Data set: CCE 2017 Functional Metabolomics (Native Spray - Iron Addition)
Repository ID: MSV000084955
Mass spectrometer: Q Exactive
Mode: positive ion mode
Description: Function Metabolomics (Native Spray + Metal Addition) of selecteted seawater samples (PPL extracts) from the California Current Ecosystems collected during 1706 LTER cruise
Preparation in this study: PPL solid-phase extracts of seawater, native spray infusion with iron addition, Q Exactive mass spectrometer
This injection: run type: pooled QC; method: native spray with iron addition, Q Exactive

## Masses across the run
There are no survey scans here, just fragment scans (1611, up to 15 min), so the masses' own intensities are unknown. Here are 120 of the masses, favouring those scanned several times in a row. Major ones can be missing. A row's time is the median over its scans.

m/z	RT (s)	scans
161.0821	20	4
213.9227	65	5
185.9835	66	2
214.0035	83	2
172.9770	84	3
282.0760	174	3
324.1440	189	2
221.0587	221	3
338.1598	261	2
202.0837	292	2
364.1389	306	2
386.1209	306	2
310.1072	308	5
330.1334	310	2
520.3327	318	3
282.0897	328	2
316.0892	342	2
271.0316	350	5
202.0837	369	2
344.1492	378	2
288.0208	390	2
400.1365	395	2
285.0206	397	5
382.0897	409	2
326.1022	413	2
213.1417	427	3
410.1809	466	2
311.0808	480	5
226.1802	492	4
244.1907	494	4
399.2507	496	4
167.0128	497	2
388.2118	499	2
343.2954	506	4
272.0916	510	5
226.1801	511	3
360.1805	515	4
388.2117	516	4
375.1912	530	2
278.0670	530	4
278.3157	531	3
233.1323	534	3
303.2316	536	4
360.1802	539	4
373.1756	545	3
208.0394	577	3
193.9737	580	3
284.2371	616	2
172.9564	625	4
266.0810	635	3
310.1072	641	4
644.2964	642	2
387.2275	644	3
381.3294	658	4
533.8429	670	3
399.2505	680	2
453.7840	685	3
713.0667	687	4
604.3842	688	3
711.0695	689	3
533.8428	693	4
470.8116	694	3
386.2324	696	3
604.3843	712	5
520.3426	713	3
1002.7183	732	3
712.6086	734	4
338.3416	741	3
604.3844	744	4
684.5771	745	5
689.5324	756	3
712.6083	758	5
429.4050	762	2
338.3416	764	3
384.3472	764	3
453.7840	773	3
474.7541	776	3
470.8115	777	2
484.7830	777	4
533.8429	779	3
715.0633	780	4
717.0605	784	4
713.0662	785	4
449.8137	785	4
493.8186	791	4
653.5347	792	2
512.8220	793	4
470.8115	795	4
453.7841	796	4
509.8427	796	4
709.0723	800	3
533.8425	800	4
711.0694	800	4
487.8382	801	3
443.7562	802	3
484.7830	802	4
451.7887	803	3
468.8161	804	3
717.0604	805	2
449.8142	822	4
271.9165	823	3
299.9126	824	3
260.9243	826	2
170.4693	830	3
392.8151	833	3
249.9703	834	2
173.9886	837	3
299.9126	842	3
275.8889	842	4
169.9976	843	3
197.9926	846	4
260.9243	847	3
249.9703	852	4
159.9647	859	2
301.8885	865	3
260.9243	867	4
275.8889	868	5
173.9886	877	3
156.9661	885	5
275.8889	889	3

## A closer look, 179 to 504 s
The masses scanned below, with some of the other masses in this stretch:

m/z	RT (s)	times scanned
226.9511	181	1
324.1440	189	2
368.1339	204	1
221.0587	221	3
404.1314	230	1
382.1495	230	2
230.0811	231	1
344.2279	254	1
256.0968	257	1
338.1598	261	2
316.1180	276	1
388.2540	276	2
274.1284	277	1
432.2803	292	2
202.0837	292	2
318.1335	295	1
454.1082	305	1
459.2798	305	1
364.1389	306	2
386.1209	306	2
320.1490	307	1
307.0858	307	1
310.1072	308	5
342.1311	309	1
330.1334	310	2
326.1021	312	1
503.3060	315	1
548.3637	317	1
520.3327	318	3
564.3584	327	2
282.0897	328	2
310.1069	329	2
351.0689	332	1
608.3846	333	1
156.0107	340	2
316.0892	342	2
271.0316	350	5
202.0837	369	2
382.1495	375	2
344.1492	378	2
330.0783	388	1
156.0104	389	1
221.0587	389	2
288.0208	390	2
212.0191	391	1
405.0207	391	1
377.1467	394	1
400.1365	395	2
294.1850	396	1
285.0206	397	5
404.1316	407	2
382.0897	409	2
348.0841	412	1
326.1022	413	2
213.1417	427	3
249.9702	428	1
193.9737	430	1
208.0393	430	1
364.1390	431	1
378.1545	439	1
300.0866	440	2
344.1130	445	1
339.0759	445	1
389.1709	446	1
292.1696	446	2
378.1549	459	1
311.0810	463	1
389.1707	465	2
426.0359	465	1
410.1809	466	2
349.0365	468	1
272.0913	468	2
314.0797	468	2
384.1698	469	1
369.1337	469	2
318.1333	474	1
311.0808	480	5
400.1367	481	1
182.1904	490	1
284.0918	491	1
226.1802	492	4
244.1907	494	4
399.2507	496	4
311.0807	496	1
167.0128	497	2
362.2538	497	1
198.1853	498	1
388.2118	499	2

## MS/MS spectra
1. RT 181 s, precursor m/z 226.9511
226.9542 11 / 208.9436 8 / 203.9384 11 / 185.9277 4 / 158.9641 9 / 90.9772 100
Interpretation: Likely salt cluster ion. (p = 0.80)

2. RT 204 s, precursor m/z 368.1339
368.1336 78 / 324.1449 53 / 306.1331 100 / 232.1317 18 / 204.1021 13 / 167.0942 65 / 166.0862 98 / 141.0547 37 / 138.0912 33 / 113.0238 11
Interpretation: Best ion formula, uncertain: C17H22NO8+. (p = 0.71).
Assigned peaks:
  113.0238: C5H5O3+
  138.0912: C8H12NO+
  141.0547: C7H9O3+
  166.0862: C9H12NO2+
  167.0942: C9H13NO2+•
  204.1021: C12H14NO2+ loss of C5H8O6
  324.1449: C16H22NO6+ loss of CO2
  368.1336: precursor

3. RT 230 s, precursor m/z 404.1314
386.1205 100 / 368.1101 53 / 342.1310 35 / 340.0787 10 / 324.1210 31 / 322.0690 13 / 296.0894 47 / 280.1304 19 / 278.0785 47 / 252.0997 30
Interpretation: C18H23NNaO8+; most likely C18H23NO8 as [M+Na]+. No structure assigned. This ion alone may not settle the call. (p = 0.79).
Assigned peaks:
  252.0997: C14H15NNaO2+ loss of C4H8O6
  280.1304: C16H19NNaO2+ loss of C2H4O6
  296.0894: C15H15NNaO4+ loss of C3H8O4
  324.1210: C17H19NNaO4+ loss of CH4O4
  342.1310: C17H21NNaO5+ loss of CH2O3

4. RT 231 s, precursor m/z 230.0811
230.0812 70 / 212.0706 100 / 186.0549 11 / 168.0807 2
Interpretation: C13H12NO3+; most likely C13H11NO3 as [M+H]+. No structure assigned. (p = 0.90).
Assigned peaks:
  186.0549: C11H8NO2+ loss of C2H4O
  212.0706: C13H10NO2+ loss of H2O
  230.0812: precursor

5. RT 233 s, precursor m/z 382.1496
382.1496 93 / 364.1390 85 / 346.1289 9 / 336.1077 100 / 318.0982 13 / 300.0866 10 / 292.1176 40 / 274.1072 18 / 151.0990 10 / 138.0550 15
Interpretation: Comes out with scan 3, and the two masses fit one molecule, C18H23NO8, as [M+Na]+ there and [M+H]+ here. That would make the ion C18H24NO8+.
Assigned peaks:
  138.0550: C7H8NO2+
  151.0990: C9H13NO+•
  274.1072: C15H16NO4+ loss of C3H8O4
  292.1176: C15H18NO5+ loss of C3H6O3
  300.0866: C16H14NO5+
  318.0982: C16H16NO6+
  336.1077: C16H18NO7+ loss of C2H6O
  346.1289: C18H20NO6+ loss of 2 H2O
  364.1390: C18H22NO7+ loss of H2O
  382.1496: precursor

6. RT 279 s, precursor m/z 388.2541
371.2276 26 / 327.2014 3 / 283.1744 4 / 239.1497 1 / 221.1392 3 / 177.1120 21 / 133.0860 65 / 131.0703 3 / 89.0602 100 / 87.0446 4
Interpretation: [M+NH4]+ of C16H34O9; best candidate, uncertain: Octaethylene glycol, OCCOCCOCCOCCOCCOCCOCCOCCO. (p = 0.68). Likely class: Organooxygen compounds.
Chance of each structure for C16H34O9 [M+NH4]+:
  Octaethylene glycol, OCCOCCOCCOCCOCCOCCOCCOCCO 0.68
  something else 0.32
Assigned peaks:
  89.0602: C4H9O2+
  133.0860: C6H13O3+
  177.1120: C8H17O4+
  371.2276: C16H35O9+ loss of NH3

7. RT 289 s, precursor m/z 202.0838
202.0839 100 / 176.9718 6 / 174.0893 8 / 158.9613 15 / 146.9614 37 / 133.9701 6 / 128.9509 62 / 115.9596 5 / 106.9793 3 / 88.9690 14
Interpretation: Likely inorganic or metal-containing ion. (p = 0.80)

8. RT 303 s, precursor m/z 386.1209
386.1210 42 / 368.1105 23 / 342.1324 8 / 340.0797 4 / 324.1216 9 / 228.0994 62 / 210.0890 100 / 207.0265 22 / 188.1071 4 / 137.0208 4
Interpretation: C18H21NNaO7+; most likely C18H21NO7 as [M+Na]+. No structure assigned. (p = 0.70).
Assigned peaks:
  207.0265: C8H8NaO5+ loss of C10H13NO2
  210.0890: C12H13NNaO+ loss of C6H8O6
  228.0994: C12H15NNaO2+ loss of C6H6O5
  324.1216: C17H19NNaO4+ loss of CH2O3
  340.0797: C16H15NNaO6+ loss of C2H6O
  342.1324: C17H21NNaO5+ loss of CO2
  368.1105: C18H19NNaO6+ loss of H2O
  386.1210: precursor

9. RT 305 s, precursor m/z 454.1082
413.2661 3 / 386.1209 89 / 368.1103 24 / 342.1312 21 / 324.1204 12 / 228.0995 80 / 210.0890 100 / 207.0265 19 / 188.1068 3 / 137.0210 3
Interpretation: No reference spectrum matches. Ranked ion formulas (unconfirmed): C14H26NNaO12P+, score 0.54. If right, neutral C14H26NO12P, [M+Na]+. If C14H26NNaO12P+: assigned ions: 386.1209 C13H25NO10P+, 368.1103 C13H23NO9P+, 342.1312 C12H25NO8P+, 324.1204 C12H23NO7P+.

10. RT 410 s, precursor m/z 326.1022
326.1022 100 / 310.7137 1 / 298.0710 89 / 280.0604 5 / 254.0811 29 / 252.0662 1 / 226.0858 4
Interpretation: C18H16NO5+; most likely C18H15NO5 as [M+H]+. No structure assigned. (p = 0.97).
Assigned peaks:
  226.0858: C14H12NO2+ loss of C4H4O3
  254.0811: C15H12NO3+ loss of C3H4O2
  280.0604: C16H10NO4+ loss of C2H6O
  298.0710: C16H12NO5+ loss of C2H4
  326.1022: precursor

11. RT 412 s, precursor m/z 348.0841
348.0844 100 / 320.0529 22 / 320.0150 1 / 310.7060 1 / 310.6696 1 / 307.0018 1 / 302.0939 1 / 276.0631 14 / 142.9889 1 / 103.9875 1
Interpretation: Comes out with scan 10, and together they fit one molecule, C18H15NO5, as [M+H]+ there and [M+Na]+ here. The ion is then C18H15NNaO5+.
Assigned peaks:
  276.0631: C15H11NNaO3+ loss of C3H4O2
  320.0529: C16H11NNaO5+ loss of C2H4
  348.0844: precursor

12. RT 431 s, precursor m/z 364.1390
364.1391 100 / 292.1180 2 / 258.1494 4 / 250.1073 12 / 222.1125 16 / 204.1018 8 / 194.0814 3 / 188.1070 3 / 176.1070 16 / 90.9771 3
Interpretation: The ion is C18H22NO7+. (p = 0.95).
Assigned peaks:
  176.1070: C11H14NO+ loss of C7H8O6
  188.1070: C12H14NO+ loss of C6H8O6
  194.0814: C10H12NO3+ loss of C8H10O4
  204.1018: C12H14NO2+ loss of C6H8O5
  222.1125: C12H16NO3+ loss of C6H6O4
  250.1073: C13H16NO4+ loss of C5H6O3
  258.1494: C16H20NO2+ loss of C2H2O5
  292.1180: C15H18NO5+ loss of C3H4O2
  364.1391: precursor

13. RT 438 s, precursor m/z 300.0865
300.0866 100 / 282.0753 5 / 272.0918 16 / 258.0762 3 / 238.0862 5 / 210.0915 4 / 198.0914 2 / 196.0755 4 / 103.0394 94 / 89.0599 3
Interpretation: The ion is C16H14NO5+. (p = 0.98).
Assigned peaks:
  103.0394: C4H7O3+ loss of C12H7NO2
  196.0755: C13H10NO+ loss of C3H4O4
  238.0862: C15H12NO2+ loss of CH2O3
  272.0918: C15H14NO4+ loss of CO
  300.0866: precursor

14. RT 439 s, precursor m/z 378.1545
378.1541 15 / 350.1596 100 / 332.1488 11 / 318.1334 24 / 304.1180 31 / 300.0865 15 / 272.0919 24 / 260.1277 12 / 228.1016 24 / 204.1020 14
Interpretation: C19H24NO7+; most likely C19H23NO7 as [M+H]+. No structure assigned. (p = 0.90).
Assigned peaks:
  204.1020: C12H14NO2+ loss of C7H10O5
  228.1016: C14H14NO2+ loss of C5H10O5
  260.1277: C15H18NO3+ loss of C4H6O4
  272.0919: C15H14NO4+ loss of C4H10O3
  300.0865: C16H14NO5+
  304.1180: C16H18NO5+ loss of C3H6O2
  318.1334: C17H20NO5+ loss of C2H4O2
  350.1596: C18H24NO6+ loss of CO
  378.1541: precursor

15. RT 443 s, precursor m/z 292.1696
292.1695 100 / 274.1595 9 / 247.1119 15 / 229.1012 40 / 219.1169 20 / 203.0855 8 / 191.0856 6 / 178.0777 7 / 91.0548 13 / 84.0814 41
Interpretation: C20H22NO+; most likely C20H21NO as [M+H]+. No structure assigned. (p = 0.93). Likely class: Dibenzocycloheptenes.
Chance of each structure for C20H21NO [M+H]+:
  CN(C)CCC=C1c2ccccc2C2OC2c2ccccc21 0.24
  CN(C)CCC=C1c2ccccc2CC(=O)c2ccccc21 (in silico) 0.14
  something else 0.62
Assigned peaks:
  84.0814: C5H10N+
  91.0548: C7H7+
  178.0777: C14H10+•
  191.0856: C15H11+ loss of C5H11NO
  203.0855: C16H11+ loss of C4H11NO
  219.1169: C17H15+ loss of C3H7NO
  229.1012: C18H13+
  247.1119: C18H15O+ loss of C2H7N
  274.1595: C20H20N+ loss of H2O
  292.1695: precursor

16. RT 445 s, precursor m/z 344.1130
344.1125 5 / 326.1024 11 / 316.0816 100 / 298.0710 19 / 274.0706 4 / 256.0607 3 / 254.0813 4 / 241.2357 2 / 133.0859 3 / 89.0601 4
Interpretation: C18H18NO6+; most likely C18H17NO6 as [M+H]+. No structure assigned. (p = 0.74).
Assigned peaks:
  298.0710: C16H12NO5+ loss of C2H6O
  316.0816: C16H14NO6+ loss of C2H4
  326.1024: C18H16NO5+ loss of H2O
  344.1125: precursor

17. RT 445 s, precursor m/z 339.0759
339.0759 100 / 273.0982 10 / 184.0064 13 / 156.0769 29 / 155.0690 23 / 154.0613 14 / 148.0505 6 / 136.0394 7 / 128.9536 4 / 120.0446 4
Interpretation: C13H15N4O5S+; most likely C13H14N4O5S as [M+H]+. No structure assigned. (p = 0.99).
Chance of each structure for C13H14N4O5S [M+H]+:
  COc1cc(NS(=O)(=O)c2ccc(NC=O)cc2)nc(OC)n1 0.49
  COc1cc(OC)nc(NS(=O)(=O)c2ccc(NC=O)cc2)n1 (in silico) 0.06
  something else 0.45
Assigned peaks:
  120.0446: C7H6NO+
  136.0394: C7H6NO2+
  148.0505: C7H6N3O+ loss of C6H9NO4S
  154.0613: C6H8N3O2+ loss of C7H7NO3S
  155.0690: C6H9N3O2+•
  156.0769: C6H10N3O2+ loss of C7H5NO3S
  184.0064: C7H6NO3S+ loss of C6H9N3O2
  273.0982: C13H13N4O3+ loss of H2O2S
  339.0759: precursor

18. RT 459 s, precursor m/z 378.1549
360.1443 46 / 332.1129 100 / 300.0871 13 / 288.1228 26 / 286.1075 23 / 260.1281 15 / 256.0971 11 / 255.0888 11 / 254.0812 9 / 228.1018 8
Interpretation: The ion is C19H24NO7+. (p = 0.99).
Assigned peaks:
  228.1018: C14H14NO2+ loss of C5H10O5
  255.0888: C15H13NO3+•
  256.0971: C15H14NO3+ loss of C4H10O4
  260.1281: C15H18NO3+ loss of C4H6O4
  286.1075: C16H16NO4+ loss of C3H8O3
  288.1228: C16H18NO4+ loss of C3H6O3
  300.0871: C16H14NO5+
  332.1129: C17H18NO6+ loss of C2H6O
  360.1443: C19H22NO6+ loss of H2O

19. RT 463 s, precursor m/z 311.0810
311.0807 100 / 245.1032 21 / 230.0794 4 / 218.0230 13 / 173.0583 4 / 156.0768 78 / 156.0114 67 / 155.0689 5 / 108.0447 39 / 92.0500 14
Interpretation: Putatively Sulfadimethoxine (C12H14N4O4S, [M+H]+): COc1cc(NS(=O)(=O)c2ccc(N)cc2)nc(OC)n1.
Assigned peaks:
  92.0500: C6H6N+
  108.0447: C6H6NO+
  156.0114: C6H6NO2S+ loss of C6H9N3O2
  156.0768: C6H10N3O2+ loss of C6H5NO2S
  218.0230: C6H8N3O4S+ loss of C6H7N
  245.1032: C12H13N4O2+ loss of H2O2S
  311.0807: precursor

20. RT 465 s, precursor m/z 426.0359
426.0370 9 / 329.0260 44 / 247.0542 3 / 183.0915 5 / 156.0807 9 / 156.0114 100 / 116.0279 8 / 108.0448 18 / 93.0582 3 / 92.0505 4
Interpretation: C15H16N5O4S3+; most likely C15H15N5O4S3 as [M+H]+. No structure assigned. (p = 1.00). Likely class: Benzene and substituted derivatives.
Chance of each structure for C15H15N5O4S3 [M+H]+:
  Cc1nnc(NS(=O)(=O)c2ccc(NS(=O)(=O)c3ccc(N)cc3)cc2)s1 (in silico) 0.22
  something else 0.78
Assigned peaks:
  108.0448: C6H6NO+
  116.0279: C3H6N3S+
  156.0114: C6H6NO2S+
  156.0807: C11H10N+
  329.0260: C10H11N5O4S2+•
  426.0370: precursor

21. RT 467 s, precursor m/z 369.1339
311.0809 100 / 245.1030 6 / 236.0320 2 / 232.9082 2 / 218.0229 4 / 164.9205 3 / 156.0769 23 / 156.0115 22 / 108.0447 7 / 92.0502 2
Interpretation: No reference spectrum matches. Formula: undetermined.

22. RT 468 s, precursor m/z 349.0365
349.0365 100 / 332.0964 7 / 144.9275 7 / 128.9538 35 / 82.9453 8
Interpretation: Appears at about the same time as scan 19, and the two masses fit one molecule, C12H14N4O4S, as [M+H]+ there and [M+K]+ here. So this ion is probably C12H14KN4O4S+.

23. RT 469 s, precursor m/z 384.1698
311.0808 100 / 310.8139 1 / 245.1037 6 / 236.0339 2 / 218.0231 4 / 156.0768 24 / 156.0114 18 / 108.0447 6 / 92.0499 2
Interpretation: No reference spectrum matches. Formula: undetermined.

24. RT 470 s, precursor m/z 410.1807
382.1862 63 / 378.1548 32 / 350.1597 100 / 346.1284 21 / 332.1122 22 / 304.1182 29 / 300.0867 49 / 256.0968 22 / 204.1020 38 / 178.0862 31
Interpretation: C20H28NO8+; most likely C20H27NO8 as [M+H]+. No structure assigned. (p = 0.84).
Assigned peaks:
  178.0862: C10H12NO2+
  204.1020: C12H14NO2+
  304.1182: C16H18NO5+ loss of C4H10O3
  346.1284: C18H20NO6+
  350.1597: C18H24NO6+ loss of C2H4O2
  378.1548: C19H24NO7+ loss of CH4O
  382.1862: C19H28NO7+ loss of CO

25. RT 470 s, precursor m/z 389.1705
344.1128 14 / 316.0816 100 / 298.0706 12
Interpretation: Best ion formula, uncertain: C20H25N2O6+. (p = 0.55).
Assigned peaks:
  316.0816: C16H14NO6+ loss of C4H11N
  344.1128: C18H18NO6+ loss of C2H7N

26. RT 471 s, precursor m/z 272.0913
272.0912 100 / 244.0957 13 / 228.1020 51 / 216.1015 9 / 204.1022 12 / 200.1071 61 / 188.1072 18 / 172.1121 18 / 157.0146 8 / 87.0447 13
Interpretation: The ion is C15H14NO4+. (p = 0.99).
Assigned peaks:
  87.0447: C4H7O2+ loss of C11H7NO2
  172.1121: C12H14N+ loss of C3O4
  188.1072: C12H14NO+ loss of C3O3
  200.1071: C13H14NO+ loss of C2O3
  216.1015: C13H14NO2+ loss of C2O2
  228.1020: C14H14NO2+ loss of CO2
  272.0912: precursor

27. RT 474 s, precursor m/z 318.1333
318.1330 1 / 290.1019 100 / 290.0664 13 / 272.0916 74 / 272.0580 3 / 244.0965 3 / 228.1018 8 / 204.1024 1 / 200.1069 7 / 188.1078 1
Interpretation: C17H20NO5+; most likely C17H19NO5 as [M+H]+. No structure assigned. (p = 0.85).
Assigned peaks:
  200.1069: C13H14NO+ loss of C4H6O4
  228.1018: C14H14NO2+ loss of C3H6O3
  272.0916: C15H14NO4+ loss of C2H6O
  290.1019: C15H16NO5+ loss of C2H4
  318.1330: precursor

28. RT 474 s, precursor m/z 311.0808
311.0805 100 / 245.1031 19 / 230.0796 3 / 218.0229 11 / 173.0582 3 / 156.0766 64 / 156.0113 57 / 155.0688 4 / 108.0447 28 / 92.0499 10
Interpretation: [M+H]+, C12H14N4O4S, S(=O)(=O)(Nc1cc(OC)nc(OC)n1)c1ccc(N)cc1, Sulfadimethoxine [level 2].
Assigned peaks:
  92.0499: C6H6N+
  108.0447: C6H6NO+
  156.0113: C6H6NO2S+ loss of C6H9N3O2
  156.0766: C6H10N3O2+ loss of C6H5NO2S
  218.0229: C6H8N3O4S+ loss of C6H7N
  245.1031: C12H13N4O2+ loss of H2O2S
  311.0805: precursor

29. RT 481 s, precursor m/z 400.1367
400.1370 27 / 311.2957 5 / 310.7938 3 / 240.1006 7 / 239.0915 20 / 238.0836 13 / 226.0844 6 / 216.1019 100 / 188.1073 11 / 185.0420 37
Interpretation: C19H23NNaO7+; most likely C19H23NO7 as [M+Na]+. No structure assigned. (p = 0.85).
Assigned peaks:
  185.0420: C6H10NaO5+
  188.1073: C12H14NO+
  216.1019: C13H14NO2+ loss of C6H9NaO5
  226.0844: C12H13NNaO2+ loss of C7H10O5
  238.0836: C13H13NNaO2+ loss of C6H10O5
  239.0915: C12H15O5+ loss of C7H8NNaO2
  240.1006: C13H15NNaO2+ loss of C6H8O5
  400.1370: precursor

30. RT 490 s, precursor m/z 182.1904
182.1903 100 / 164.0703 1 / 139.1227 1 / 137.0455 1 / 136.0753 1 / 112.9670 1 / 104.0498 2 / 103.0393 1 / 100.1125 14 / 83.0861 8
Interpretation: Best ion formula, uncertain: C12H24N+. The call may need more than this one scan. (p = 0.84).
Assigned peaks:
  83.0861: C6H11+ loss of C6H13N
  100.1125: C6H14N+ loss of C6H10
  182.1903: precursor

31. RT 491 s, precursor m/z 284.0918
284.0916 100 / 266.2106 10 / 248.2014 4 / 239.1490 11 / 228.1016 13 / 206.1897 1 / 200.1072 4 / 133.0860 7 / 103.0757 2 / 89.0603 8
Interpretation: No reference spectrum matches. Formula: undetermined.

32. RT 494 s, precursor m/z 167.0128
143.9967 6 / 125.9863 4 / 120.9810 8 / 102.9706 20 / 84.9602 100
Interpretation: Likely inorganic or metal-containing ion. (p = 0.80)

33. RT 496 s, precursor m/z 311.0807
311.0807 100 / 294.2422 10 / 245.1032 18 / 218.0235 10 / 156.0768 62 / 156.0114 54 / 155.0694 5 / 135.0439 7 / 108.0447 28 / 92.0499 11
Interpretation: [M+H]+ of Sulfadimethoxine (C12H14N4O4S); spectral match. c1cc(N)ccc1S(=O)(=O)Nc1cc(OC)nc(OC)n1.
Assigned peaks:
  92.0499: C6H6N+
  108.0447: C6H6NO+
  156.0114: C6H6NO2S+ loss of C6H9N3O2
  156.0768: C6H10N3O2+ loss of C6H5NO2S
  218.0235: C6H8N3O4S+ loss of C6H7N
  245.1032: C12H13N4O2+ loss of H2O2S
  311.0807: precursor

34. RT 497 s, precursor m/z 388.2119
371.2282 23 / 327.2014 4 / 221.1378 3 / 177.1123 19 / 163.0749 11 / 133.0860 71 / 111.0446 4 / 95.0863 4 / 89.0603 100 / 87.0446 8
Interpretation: Best ion formula, uncertain: C22H30NO5+. (p = 0.64).
Assigned peaks:
  87.0446: C4H7O2+
  163.0749: C10H11O2+

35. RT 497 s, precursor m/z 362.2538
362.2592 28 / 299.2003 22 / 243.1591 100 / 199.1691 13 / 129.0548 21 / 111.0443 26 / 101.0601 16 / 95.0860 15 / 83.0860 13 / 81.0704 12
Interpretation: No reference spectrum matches. Ranked ion formulas (unconfirmed): C18H36NO6+, score 0.68. If C18H36NO6+: assigned product ions: 243.1591 C13H23O4+, 199.1691 C12H23O2+, 129.0548 C6H9O3+, 111.0443 C6H7O2+, 101.0601 C5H9O2+, 95.0860 C7H11+, 83.0860 C6H11+, 81.0704 C6H9+.

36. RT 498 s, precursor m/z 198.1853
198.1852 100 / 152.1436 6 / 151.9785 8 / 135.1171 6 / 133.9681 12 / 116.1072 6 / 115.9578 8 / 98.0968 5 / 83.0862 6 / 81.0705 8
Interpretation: Best ion formula, uncertain: C12H24NO+. (p = 0.79).
Assigned peaks:
  81.0705: C6H9+ loss of C6H15NO
  83.0862: C6H11+ loss of C6H13NO
  98.0968: C6H12N+ loss of C6H12O
  116.1072: C6H14NO+ loss of C6H10
  135.1171: C10H15+
  152.1436: C10H18N+ loss of C2H6O
  198.1852: precursor

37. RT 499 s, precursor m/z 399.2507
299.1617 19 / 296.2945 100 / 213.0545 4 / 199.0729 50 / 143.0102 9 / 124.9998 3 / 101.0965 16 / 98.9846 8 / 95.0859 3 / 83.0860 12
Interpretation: The ion is C18H40O7P+.

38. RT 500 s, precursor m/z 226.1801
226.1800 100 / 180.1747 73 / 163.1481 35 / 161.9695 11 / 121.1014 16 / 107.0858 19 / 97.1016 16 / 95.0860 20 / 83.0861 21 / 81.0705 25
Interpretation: Level 3: related to the [M+H-H2O]+ ion of Brassylic acid, O=C(O)CCCCCCCCCCCC(=O)O, with +HN -O (-0.9840 Da). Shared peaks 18, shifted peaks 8. Ion formula C13H24NO2+. The link is tentative.
Assigned peaks:
  81.0705: C6H9+ loss of C7H15NO2
  83.0861: C6H11+ loss of C7H13NO2
  95.0860: C7H11+ loss of C6H13NO2
  97.1016: C7H13+ loss of C6H11NO2
  107.0858: C8H11+ loss of C5H13NO2
  121.1014: C9H13+ loss of C4H11NO2
  163.1481: C12H19+ loss of CH5NO2
  180.1747: C12H22N+ loss of CH2O2
  226.1800: precursor

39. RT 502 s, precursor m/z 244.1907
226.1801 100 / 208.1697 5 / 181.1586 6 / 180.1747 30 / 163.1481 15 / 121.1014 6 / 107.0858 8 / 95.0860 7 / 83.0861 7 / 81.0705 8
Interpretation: C13H26NO3+; most likely C13H25NO3 as [M+H]+. No structure assigned. (p = 0.99).
Chance of each structure for C13H25NO3 [M+H]+:
  13-amino-13-oxotridecanoic acid, NC(=O)CCCCCCCCCCCC(=O)O (in silico) 0.21
  something else 0.79
Assigned peaks:
  81.0705: C6H9+ loss of C7H17NO3
  83.0861: C6H11+ loss of C7H15NO3
  95.0860: C7H11+ loss of C6H15NO3
  107.0858: C8H11+
  121.1014: C9H13+
  163.1481: C12H19+
  180.1747: C12H22N+ loss of CH2O2 + H2O
  181.1586: C12H21O+ loss of CH5NO2
  208.1697: C13H22NO+ loss of 2 H2O
  226.1801: C13H24NO2+ loss of H2O

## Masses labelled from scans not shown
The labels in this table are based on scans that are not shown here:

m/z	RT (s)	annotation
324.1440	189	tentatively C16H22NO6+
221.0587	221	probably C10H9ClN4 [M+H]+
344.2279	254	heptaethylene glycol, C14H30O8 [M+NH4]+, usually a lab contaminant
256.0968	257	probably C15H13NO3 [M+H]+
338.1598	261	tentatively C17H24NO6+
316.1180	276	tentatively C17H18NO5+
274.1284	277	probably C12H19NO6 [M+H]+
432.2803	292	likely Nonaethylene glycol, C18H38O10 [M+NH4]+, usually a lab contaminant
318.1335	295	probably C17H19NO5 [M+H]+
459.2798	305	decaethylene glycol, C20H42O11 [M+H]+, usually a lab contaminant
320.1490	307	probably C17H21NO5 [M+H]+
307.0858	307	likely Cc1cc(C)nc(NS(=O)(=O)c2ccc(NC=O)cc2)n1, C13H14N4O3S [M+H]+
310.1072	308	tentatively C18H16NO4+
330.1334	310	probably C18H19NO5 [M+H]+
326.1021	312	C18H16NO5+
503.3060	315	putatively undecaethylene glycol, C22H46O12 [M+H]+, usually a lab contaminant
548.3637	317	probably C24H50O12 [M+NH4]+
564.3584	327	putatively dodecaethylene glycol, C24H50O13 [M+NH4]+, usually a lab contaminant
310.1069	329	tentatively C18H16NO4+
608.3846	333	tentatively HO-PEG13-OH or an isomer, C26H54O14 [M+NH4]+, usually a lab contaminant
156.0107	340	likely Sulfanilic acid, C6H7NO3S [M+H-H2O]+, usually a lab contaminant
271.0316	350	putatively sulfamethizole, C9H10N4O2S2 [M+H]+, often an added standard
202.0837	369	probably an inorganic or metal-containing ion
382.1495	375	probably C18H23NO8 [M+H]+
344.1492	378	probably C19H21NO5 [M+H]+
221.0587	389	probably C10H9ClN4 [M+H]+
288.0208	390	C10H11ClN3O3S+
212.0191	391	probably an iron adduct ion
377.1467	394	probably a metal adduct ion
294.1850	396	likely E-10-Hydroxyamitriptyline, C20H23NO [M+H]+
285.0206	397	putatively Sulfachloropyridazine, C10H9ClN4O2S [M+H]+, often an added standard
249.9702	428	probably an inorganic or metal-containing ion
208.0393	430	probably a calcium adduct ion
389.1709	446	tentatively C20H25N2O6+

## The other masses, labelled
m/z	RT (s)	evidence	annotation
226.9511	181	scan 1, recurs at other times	probably a salt cluster ion (perhaps background, or a peak's tail)
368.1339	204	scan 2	tentatively C17H22NO8+
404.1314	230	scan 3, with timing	probably [M+Na]+ of the molecule that gives 382.1495 (C18H23NO8)
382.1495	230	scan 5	probably C18H23NO8 [M+H]+
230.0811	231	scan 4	probably C13H11NO3 [M+H]+
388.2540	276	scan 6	tentatively Octaethylene glycol, C16H34O9 [M+NH4]+, usually a lab contaminant
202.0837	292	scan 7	probably an inorganic or metal-containing ion
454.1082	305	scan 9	unknown
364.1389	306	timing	probably [M+H]+ of the molecule that gives 386.1209 (C18H21NO7)
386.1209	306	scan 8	probably C18H21NO7 [M+Na]+
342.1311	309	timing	probably [M+Na]+ of the molecule that gives 320.1490 (C17H21NO5)
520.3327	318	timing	probably [M+NH4]+ of the molecule that gives 503.3060 (putatively undecaethylene glycol), usually a lab contaminant
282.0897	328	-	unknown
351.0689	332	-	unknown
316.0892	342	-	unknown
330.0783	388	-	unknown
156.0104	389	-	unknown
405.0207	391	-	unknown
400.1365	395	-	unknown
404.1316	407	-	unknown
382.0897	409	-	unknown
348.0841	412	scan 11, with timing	probably [M+Na]+ of the molecule that gives 326.1022 (C18H15NO5)
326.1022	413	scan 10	probably C18H15NO5 [M+H]+
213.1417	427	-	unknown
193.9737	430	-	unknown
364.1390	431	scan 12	C18H22NO7+
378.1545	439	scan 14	probably C19H23NO7 [M+H]+
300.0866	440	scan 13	C16H14NO5+
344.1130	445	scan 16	probably C18H17NO6 [M+H]+
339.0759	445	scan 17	probably C13H14N4O5S [M+H]+
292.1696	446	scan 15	probably C20H21NO [M+H]+
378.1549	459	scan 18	C19H24NO7+
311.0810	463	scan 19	putatively Sulfadimethoxine, C12H14N4O4S [M+H]+, often an added standard
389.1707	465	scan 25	tentatively C20H25N2O6+
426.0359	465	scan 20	probably C15H15N5O4S3 [M+H]+
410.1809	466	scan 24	probably C20H27NO8 [M+H]+
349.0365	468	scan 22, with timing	probably [M+K]+ of the molecule that gives 311.0810 (putatively Sulfadimethoxine), often an added standard
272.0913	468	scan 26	C15H14NO4+
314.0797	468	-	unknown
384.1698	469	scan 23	unknown
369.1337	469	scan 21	unknown
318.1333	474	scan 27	probably C17H19NO5 [M+H]+
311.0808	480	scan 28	putatively Sulfadimethoxine, C12H14N4O4S [M+H]+, often an added standard
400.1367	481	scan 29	probably C19H23NO7 [M+Na]+
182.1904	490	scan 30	tentatively C12H24N+
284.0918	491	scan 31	unknown
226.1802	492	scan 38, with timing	probably [M+H-H2O]+ of the molecule that gives 244.1907 (C13H25NO3)
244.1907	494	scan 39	probably C13H25NO3 [M+H]+
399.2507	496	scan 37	probably C18H40O7P+
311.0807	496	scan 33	putatively Sulfadimethoxine, C12H14N4O4S [M+H]+, often an added standard
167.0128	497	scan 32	probably an inorganic or metal-containing ion
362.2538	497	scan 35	unknown
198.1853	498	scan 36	tentatively C12H24NO+
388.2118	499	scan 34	tentatively C22H30NO5+

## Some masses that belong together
- At 230 s, 2 masses probably come from one molecule, C18H23NO8: 382.1495 [M+H]+ and 404.1314 [M+Na]+.
- At 306 s, 2 masses probably come from one molecule, C18H21NO7: 386.1209 [M+Na]+ and 364.1389 [M+H]+.
- At 307 s, 2 masses probably come from one molecule, C17H21NO5: 320.1490 [M+H]+ and 342.1311 [M+Na]+.
- At 315 s, 2 masses probably come from one molecule, putatively undecaethylene glycol (C22H46O12), usually a lab contaminant: 503.3060 [M+H]+ and 520.3327 [M+NH4]+.
- At 413 s, 2 masses probably come from one molecule, C18H15NO5: 326.1022 [M+H]+ and 348.0841 [M+Na]+.
- At 463 s, 2 masses probably come from one molecule, putatively Sulfadimethoxine (C12H14N4O4S), often an added standard: 311.0810 [M+H]+ and 349.0365 [M+K]+.
- At 494 s, 2 masses probably come from one molecule, C13H25NO3: 244.1907 [M+H]+ and 226.1802 [M+H-H2O]+.